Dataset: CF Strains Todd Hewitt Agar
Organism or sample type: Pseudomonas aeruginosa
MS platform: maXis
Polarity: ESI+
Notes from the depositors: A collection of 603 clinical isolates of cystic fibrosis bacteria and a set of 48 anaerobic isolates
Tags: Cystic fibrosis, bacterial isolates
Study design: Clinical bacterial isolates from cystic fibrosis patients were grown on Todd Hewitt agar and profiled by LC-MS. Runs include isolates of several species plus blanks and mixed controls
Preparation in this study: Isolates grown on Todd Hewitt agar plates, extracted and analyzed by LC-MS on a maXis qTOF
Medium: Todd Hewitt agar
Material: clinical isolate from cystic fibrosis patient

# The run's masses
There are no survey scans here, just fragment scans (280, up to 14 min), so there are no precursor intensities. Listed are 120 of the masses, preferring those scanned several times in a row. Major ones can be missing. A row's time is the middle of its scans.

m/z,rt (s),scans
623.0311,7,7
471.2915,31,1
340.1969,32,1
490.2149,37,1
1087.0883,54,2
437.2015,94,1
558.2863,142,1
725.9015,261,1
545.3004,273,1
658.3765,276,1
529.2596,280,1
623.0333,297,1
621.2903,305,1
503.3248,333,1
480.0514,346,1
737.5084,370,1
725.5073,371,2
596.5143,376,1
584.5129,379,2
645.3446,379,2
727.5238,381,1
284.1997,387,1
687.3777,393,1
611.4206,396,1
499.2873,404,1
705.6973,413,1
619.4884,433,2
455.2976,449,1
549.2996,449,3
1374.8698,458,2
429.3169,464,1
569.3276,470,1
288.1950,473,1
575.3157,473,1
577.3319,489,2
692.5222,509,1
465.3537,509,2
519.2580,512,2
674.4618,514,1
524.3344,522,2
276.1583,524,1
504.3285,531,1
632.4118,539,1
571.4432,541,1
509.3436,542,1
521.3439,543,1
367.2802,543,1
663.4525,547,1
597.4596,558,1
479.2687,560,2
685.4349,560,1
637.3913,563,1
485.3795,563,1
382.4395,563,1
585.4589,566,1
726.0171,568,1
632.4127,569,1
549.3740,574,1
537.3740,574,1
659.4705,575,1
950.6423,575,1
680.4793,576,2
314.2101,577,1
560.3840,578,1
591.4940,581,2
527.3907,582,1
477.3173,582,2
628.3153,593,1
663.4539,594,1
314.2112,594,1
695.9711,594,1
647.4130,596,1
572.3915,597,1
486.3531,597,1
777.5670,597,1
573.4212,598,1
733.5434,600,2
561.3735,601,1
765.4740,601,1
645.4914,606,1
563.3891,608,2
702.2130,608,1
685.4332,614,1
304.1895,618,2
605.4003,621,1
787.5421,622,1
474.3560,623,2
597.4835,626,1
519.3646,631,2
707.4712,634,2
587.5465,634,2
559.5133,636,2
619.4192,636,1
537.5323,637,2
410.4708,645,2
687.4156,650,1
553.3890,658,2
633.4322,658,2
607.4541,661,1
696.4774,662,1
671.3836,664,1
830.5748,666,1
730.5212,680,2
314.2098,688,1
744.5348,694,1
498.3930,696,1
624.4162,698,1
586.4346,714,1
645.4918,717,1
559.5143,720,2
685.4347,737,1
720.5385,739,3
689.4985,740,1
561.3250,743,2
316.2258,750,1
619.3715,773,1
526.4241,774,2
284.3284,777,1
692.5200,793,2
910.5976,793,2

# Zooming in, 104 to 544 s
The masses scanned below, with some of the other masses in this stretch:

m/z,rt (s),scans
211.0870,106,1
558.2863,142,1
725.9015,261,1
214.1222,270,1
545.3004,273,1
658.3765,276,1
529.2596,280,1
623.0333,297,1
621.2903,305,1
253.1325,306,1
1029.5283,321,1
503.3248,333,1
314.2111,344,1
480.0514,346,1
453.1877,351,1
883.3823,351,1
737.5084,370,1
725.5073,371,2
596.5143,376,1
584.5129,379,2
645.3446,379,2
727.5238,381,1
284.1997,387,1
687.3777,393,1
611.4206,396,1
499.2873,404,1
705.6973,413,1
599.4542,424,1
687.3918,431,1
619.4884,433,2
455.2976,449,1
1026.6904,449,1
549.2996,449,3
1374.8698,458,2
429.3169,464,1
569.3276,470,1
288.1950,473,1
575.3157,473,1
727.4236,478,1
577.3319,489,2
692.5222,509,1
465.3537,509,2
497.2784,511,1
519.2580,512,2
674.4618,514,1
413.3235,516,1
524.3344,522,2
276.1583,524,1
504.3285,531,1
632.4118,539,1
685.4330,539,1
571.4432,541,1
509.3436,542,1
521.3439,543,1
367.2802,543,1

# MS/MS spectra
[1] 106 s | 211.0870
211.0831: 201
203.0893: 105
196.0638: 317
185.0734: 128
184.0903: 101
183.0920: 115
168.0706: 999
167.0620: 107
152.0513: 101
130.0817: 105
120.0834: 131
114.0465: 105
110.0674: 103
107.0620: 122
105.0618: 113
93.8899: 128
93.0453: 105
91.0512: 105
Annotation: Ion C13H11N2O+, likely [M+H]+ of C13H10N2O; structure open. Some main peaks are unassigned, so the spectrum may be mixed.

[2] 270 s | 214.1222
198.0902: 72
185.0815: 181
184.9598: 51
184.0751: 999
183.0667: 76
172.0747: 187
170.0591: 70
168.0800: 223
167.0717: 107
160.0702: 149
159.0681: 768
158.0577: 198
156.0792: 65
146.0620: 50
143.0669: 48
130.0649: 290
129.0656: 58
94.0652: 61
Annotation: Precursor ion composition C14H16NO+; no structure assigned.
Fragment ions:
  m/z 198.0902 C13H12NO+
  m/z 184.0751 C12H10NO+
  m/z 172.0747 C11H10NO+
  m/z 170.0591 C11H8NO+
  m/z 168.0800 C12H10N+
  m/z 156.0792 C11H10N+
  m/z 130.0649 C9H8N+
  m/z 94.0652 C6H8N+

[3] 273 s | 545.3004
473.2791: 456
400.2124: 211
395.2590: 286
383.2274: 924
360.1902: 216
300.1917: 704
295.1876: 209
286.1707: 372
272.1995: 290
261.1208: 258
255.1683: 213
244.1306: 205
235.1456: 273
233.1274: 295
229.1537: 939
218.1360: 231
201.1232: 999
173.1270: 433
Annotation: Unassigned.

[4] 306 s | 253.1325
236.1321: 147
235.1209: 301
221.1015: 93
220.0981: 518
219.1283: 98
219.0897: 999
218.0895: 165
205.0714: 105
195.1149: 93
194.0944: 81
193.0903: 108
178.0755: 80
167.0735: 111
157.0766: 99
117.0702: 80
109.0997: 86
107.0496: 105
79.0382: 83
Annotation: Best ion formula, uncertain: C16H17N2O+. (p = 0.63).
Fragment ions:
  m/z 235.1209 C16H15N2+
  m/z 219.0897 C15H11N2+
  m/z 195.1149 C15H15+
  m/z 194.0944 C14H12N+
  m/z 157.0766 C10H9N2+
  m/z 117.0702 C9H9+
  m/z 109.0997 C8H13+
  m/z 107.0496 C7H7O+

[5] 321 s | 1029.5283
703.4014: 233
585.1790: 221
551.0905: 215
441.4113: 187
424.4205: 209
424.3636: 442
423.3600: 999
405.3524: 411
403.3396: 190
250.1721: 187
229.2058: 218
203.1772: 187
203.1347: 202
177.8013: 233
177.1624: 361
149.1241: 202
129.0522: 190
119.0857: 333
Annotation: Tentatively 3-(4'O-Malonyl)Rha(1-2)Gal(1-2)GluA-Soyasaponenol B( NMR), CC1OC(OC2C(OC3C(OC4CCC5(C)C(CCC6(C)C5CC=C5C7CC(C)(C)CC(O)C7(C)CCC56C)C4(C)CO)OC(C(=O)O)C(O)C3O)OC(CO)C(O)C2O)C(O)C(O)C1OC(=O)CC(=O)O or a related isomer (C51H80O21, [M+H]+).

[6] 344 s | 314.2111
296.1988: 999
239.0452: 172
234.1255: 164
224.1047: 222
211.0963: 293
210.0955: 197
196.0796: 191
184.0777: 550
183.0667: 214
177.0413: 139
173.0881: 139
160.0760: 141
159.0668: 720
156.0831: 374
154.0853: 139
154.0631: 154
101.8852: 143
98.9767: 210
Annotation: Ion C20H28NO2+, likely [M+H]+ of C20H27NO2; structure open. Some main peaks are unassigned, so the spectrum may be mixed.

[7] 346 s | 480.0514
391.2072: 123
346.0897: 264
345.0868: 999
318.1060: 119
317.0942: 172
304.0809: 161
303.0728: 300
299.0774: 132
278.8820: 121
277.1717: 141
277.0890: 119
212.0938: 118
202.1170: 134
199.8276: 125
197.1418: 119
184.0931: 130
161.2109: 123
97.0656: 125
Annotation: Fragments with one fitting formula: 97.0656 C6H9O+.

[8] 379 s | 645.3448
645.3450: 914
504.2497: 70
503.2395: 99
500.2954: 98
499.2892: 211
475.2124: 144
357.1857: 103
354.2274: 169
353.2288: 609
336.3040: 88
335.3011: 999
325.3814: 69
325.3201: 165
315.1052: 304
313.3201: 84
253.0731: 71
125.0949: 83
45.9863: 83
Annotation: Best ion formula, uncertain: C30H54NaO13+. This scan alone may not settle the call. (p = 0.80).
Fragment ions:
  m/z 645.3450 precursor
  m/z 357.1857 C16H30NaO7+
  m/z 325.3814 C23H49+
  m/z 125.0949 C8H13O+
Structure candidates for C30H54O13 [M+Na]+, most likely first:
  CCCCCCC(CC(=O)O)OC(=O)CC(CCCCCC)OC1OC(C)C(O)C(O)C1OC1OC(C)C(O)C(O)C1O (0.07)
  CCCCCCCC(CC(=O)O)OC(=O)CC(CCCCC)OC1OC(C)C(O)C(O)C1OC1OC(C)C(O)C(O)C1O (0.06)
  something else (0.87)

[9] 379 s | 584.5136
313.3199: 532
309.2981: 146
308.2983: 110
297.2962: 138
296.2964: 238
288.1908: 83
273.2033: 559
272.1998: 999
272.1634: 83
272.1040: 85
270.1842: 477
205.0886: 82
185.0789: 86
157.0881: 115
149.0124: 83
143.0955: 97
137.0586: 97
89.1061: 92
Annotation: Fragments with one fitting formula: 89.1061 C4H13N2+.

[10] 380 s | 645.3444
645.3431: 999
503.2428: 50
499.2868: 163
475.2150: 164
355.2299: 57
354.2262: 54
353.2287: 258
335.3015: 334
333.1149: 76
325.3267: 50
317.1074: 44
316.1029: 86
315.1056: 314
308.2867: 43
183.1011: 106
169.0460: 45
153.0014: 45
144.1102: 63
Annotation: Best ion formula, uncertain: C30H54NaO13+. (p = 0.81).
Fragment ions:
  m/z 645.3431 precursor
  m/z 499.2868 C24H44NaO9+
  m/z 355.2299 C16H35O8+
  m/z 183.1011 C10H15O3+
  m/z 169.0460 C6H10NaO4+
Structure candidates for C30H54O13 [M+Na]+, most likely first:
  CCCCCCCC(CC(=O)O)OC(=O)CC(CCCCC)OC1OC(C)C(O)C(O)C1OC1OC(C)C(O)C(O)C1O (0.09)
  CCCCCCC(CC(=O)O)OC(=O)CC(CCCCCC)OC1OC(C)C(O)C(O)C1OC1OC(C)C(O)C(O)C1O (0.09)
  CCCCCCCC(CC(=O)OC(CCCCC)CC(=O)O)OC1OC(C)C(O)C(O)C1OC1OC(C)C(O)C(O)C1O (0.04)
  something else (0.78)

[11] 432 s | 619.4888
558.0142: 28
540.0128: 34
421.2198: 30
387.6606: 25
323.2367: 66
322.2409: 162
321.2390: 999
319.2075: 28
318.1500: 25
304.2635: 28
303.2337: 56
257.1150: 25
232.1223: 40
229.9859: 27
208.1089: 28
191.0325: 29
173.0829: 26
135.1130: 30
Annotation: Best ion formula, uncertain: C36H68NaO6+. (p = 0.82).
Fragment ions:
  m/z 323.2367 C23H31O+

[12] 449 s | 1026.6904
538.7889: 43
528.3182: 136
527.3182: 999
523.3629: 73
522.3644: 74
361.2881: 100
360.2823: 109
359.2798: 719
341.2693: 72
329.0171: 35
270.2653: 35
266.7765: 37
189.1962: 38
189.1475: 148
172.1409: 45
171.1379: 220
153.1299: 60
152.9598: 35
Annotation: Best ion formula, uncertain: C52H100NO18+. Another ion of the same compound would help confirm this.

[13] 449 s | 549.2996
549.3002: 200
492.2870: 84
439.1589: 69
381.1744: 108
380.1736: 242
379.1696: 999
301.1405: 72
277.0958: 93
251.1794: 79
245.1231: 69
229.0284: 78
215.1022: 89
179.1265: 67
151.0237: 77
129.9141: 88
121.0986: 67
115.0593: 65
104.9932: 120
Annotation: Ranked ion formulas (unconfirmed): C29H45N2O6S+, score 0.11.

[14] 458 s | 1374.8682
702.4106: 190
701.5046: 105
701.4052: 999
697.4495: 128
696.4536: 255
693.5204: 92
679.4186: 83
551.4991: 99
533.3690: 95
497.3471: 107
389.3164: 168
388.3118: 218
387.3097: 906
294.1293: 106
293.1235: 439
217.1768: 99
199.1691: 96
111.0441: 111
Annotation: Best ion formula, uncertain: C68H128NO26+. Another ion of the same compound would help confirm this.

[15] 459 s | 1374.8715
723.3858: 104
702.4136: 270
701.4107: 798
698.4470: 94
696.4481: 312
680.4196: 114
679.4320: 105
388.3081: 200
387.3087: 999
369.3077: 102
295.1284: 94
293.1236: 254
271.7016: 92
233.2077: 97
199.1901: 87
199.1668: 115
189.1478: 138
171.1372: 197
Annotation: Best ion formula, uncertain: C68H128NO26+. Another ion of the same compound would help confirm this. Some main peaks are unassigned, so the spectrum may be mixed.

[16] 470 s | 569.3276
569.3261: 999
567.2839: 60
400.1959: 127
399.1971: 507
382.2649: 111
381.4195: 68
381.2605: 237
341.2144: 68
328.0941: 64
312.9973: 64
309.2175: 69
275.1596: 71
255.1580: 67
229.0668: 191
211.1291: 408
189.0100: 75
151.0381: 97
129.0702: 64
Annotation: Best ion formula, uncertain: C28H50NaO10+. This scan alone may not settle the call. (p = 0.80).
Fragment ions:
  m/z 569.3261 precursor
  m/z 341.2144 C15H33O8+
  m/z 275.1596 C15H24NaO3+
  m/z 255.1580 C14H23O4+
  m/z 229.0668 C8H14NaO6+
  m/z 211.1291 C10H20NaO3+
  m/z 151.0381 C8H7O3+
  m/z 129.0702 C10H9+

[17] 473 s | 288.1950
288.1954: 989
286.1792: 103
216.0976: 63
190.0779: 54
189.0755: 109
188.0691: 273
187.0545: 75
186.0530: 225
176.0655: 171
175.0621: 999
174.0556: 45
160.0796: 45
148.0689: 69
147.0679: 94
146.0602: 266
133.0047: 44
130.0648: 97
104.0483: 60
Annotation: Composition C18H26NO2+; not identified further. (p = 1.00). Class: Quinolines and derivatives.
Fragment ions:
  m/z 288.1954 precursor
  m/z 188.0691 C11H10NO2+
  m/z 174.0556 C10H8NO2+
  m/z 146.0602 C9H8NO+
  m/z 130.0648 C9H8N+
  m/z 104.0483 C7H6N+

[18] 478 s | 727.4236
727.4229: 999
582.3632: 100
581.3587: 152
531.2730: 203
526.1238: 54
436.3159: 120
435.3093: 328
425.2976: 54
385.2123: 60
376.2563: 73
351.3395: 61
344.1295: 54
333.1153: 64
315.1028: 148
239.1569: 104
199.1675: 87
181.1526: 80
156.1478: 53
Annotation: Ion C36H64NaO13+, likely [M+Na]+ of C36H64O13; structure open. This scan alone may not settle the call. (p = 0.85).
Fragment ions:
  m/z 727.4229 precursor
  m/z 531.2730 C24H44NaO11+
  m/z 425.2976 C26H42NaO3+
  m/z 199.1675 C12H23O2+

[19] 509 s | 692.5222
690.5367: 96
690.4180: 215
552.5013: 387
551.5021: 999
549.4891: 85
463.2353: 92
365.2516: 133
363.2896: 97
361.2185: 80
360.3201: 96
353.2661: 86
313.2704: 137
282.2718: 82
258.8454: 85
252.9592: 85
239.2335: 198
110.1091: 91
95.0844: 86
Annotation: Fragments are those of a phosphatidylethanolamine. Mass fits PE 32:0, C37H74NO8P, as [M+H]+.
Fragment ions:
  m/z 551.5021 C35H67O4+
  m/z 549.4891 C35H65O4+
  m/z 363.2896 C23H39O3+
  m/z 353.2661 C21H37O4+
  m/z 313.2704 C19H37O3+
  m/z 95.0844 C7H11+

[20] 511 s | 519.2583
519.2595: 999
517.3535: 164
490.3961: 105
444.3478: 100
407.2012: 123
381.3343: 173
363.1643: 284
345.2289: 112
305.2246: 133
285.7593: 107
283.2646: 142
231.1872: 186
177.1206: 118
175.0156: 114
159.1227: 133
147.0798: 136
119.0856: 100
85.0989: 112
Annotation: Fragments with one fitting formula: 159.1227 C6H15N4O+, 119.0856 C9H11+.

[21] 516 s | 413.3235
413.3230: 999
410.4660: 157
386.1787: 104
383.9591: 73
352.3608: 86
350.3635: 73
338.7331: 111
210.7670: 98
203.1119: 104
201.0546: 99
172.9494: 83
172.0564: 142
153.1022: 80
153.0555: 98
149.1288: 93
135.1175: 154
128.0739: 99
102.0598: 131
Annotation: Fragments with one fitting formula: 135.1175 C10H15+.

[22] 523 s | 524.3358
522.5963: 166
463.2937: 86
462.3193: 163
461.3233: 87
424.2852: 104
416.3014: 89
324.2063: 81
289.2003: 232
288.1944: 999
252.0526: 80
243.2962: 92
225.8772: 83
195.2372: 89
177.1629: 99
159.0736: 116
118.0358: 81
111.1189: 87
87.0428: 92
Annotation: Fragments with one fitting formula: 87.0428 C4H7O2+.

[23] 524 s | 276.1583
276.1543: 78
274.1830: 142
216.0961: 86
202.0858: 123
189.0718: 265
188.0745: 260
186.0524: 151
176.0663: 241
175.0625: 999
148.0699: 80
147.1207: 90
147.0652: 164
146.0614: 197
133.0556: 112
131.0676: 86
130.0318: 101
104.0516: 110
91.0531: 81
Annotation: Best ion formula, uncertain: C16H22NO3+. This scan alone may not settle the call. Some main peaks are unassigned, so the spectrum may be mixed.

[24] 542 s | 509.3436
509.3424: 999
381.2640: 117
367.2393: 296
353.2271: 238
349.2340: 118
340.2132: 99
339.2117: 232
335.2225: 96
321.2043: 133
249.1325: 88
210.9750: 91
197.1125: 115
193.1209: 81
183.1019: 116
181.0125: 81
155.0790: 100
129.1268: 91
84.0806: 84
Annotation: Fragments with one fitting formula: 84.0806 C5H10N+. Commonly read as 84.0806 (lysine or pipecolate immonium), though other structures fit.

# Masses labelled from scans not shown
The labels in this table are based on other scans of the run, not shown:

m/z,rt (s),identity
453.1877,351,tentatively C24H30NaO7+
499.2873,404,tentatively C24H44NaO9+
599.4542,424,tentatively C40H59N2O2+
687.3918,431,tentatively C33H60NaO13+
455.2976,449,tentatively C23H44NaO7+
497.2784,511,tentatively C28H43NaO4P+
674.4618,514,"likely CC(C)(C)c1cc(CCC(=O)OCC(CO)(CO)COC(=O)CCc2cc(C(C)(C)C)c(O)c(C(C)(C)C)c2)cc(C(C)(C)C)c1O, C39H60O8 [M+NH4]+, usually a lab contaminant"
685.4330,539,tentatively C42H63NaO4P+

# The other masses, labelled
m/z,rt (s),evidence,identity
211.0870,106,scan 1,probably C13H10N2O [M+H]+ (the spectrum may be mixed)
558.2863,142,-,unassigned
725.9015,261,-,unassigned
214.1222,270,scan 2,C14H16NO+
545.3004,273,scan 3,unassigned
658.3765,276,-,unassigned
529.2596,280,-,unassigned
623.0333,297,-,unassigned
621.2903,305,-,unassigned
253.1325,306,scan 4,tentatively C16H17N2O+
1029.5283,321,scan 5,"tentatively 3-(4'O-Malonyl)Rha(1-2)Gal(1-2)GluA-Soyasaponenol B( NMR) or an isomer, C51H80O21 [M+H]+"
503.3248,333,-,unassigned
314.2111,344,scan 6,probably C20H27NO2 [M+H]+ (the spectrum may be mixed)
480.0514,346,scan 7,unassigned
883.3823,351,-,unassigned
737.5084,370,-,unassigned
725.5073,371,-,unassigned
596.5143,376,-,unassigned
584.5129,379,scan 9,unassigned
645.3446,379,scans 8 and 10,tentatively C30H54NaO13+
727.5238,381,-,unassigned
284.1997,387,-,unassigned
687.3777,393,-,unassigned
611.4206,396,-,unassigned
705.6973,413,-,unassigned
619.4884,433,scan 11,tentatively C36H68NaO6+
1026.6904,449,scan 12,tentatively C52H100NO18+
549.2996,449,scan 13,unassigned
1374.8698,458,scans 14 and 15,tentatively C68H128NO26+
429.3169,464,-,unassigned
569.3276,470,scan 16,tentatively C28H50NaO10+
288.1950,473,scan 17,C18H26NO2+
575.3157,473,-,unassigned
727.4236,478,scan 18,probably C36H64O13 [M+Na]+
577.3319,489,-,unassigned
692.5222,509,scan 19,"PE 32:0, C37H74NO8P [M+H]+"
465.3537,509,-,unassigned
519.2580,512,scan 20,unassigned
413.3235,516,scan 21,unassigned
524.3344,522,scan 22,unassigned
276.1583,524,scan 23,tentatively C16H22NO3+ (the spectrum may be mixed)
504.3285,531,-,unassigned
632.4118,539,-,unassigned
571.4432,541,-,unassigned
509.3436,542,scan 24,unassigned
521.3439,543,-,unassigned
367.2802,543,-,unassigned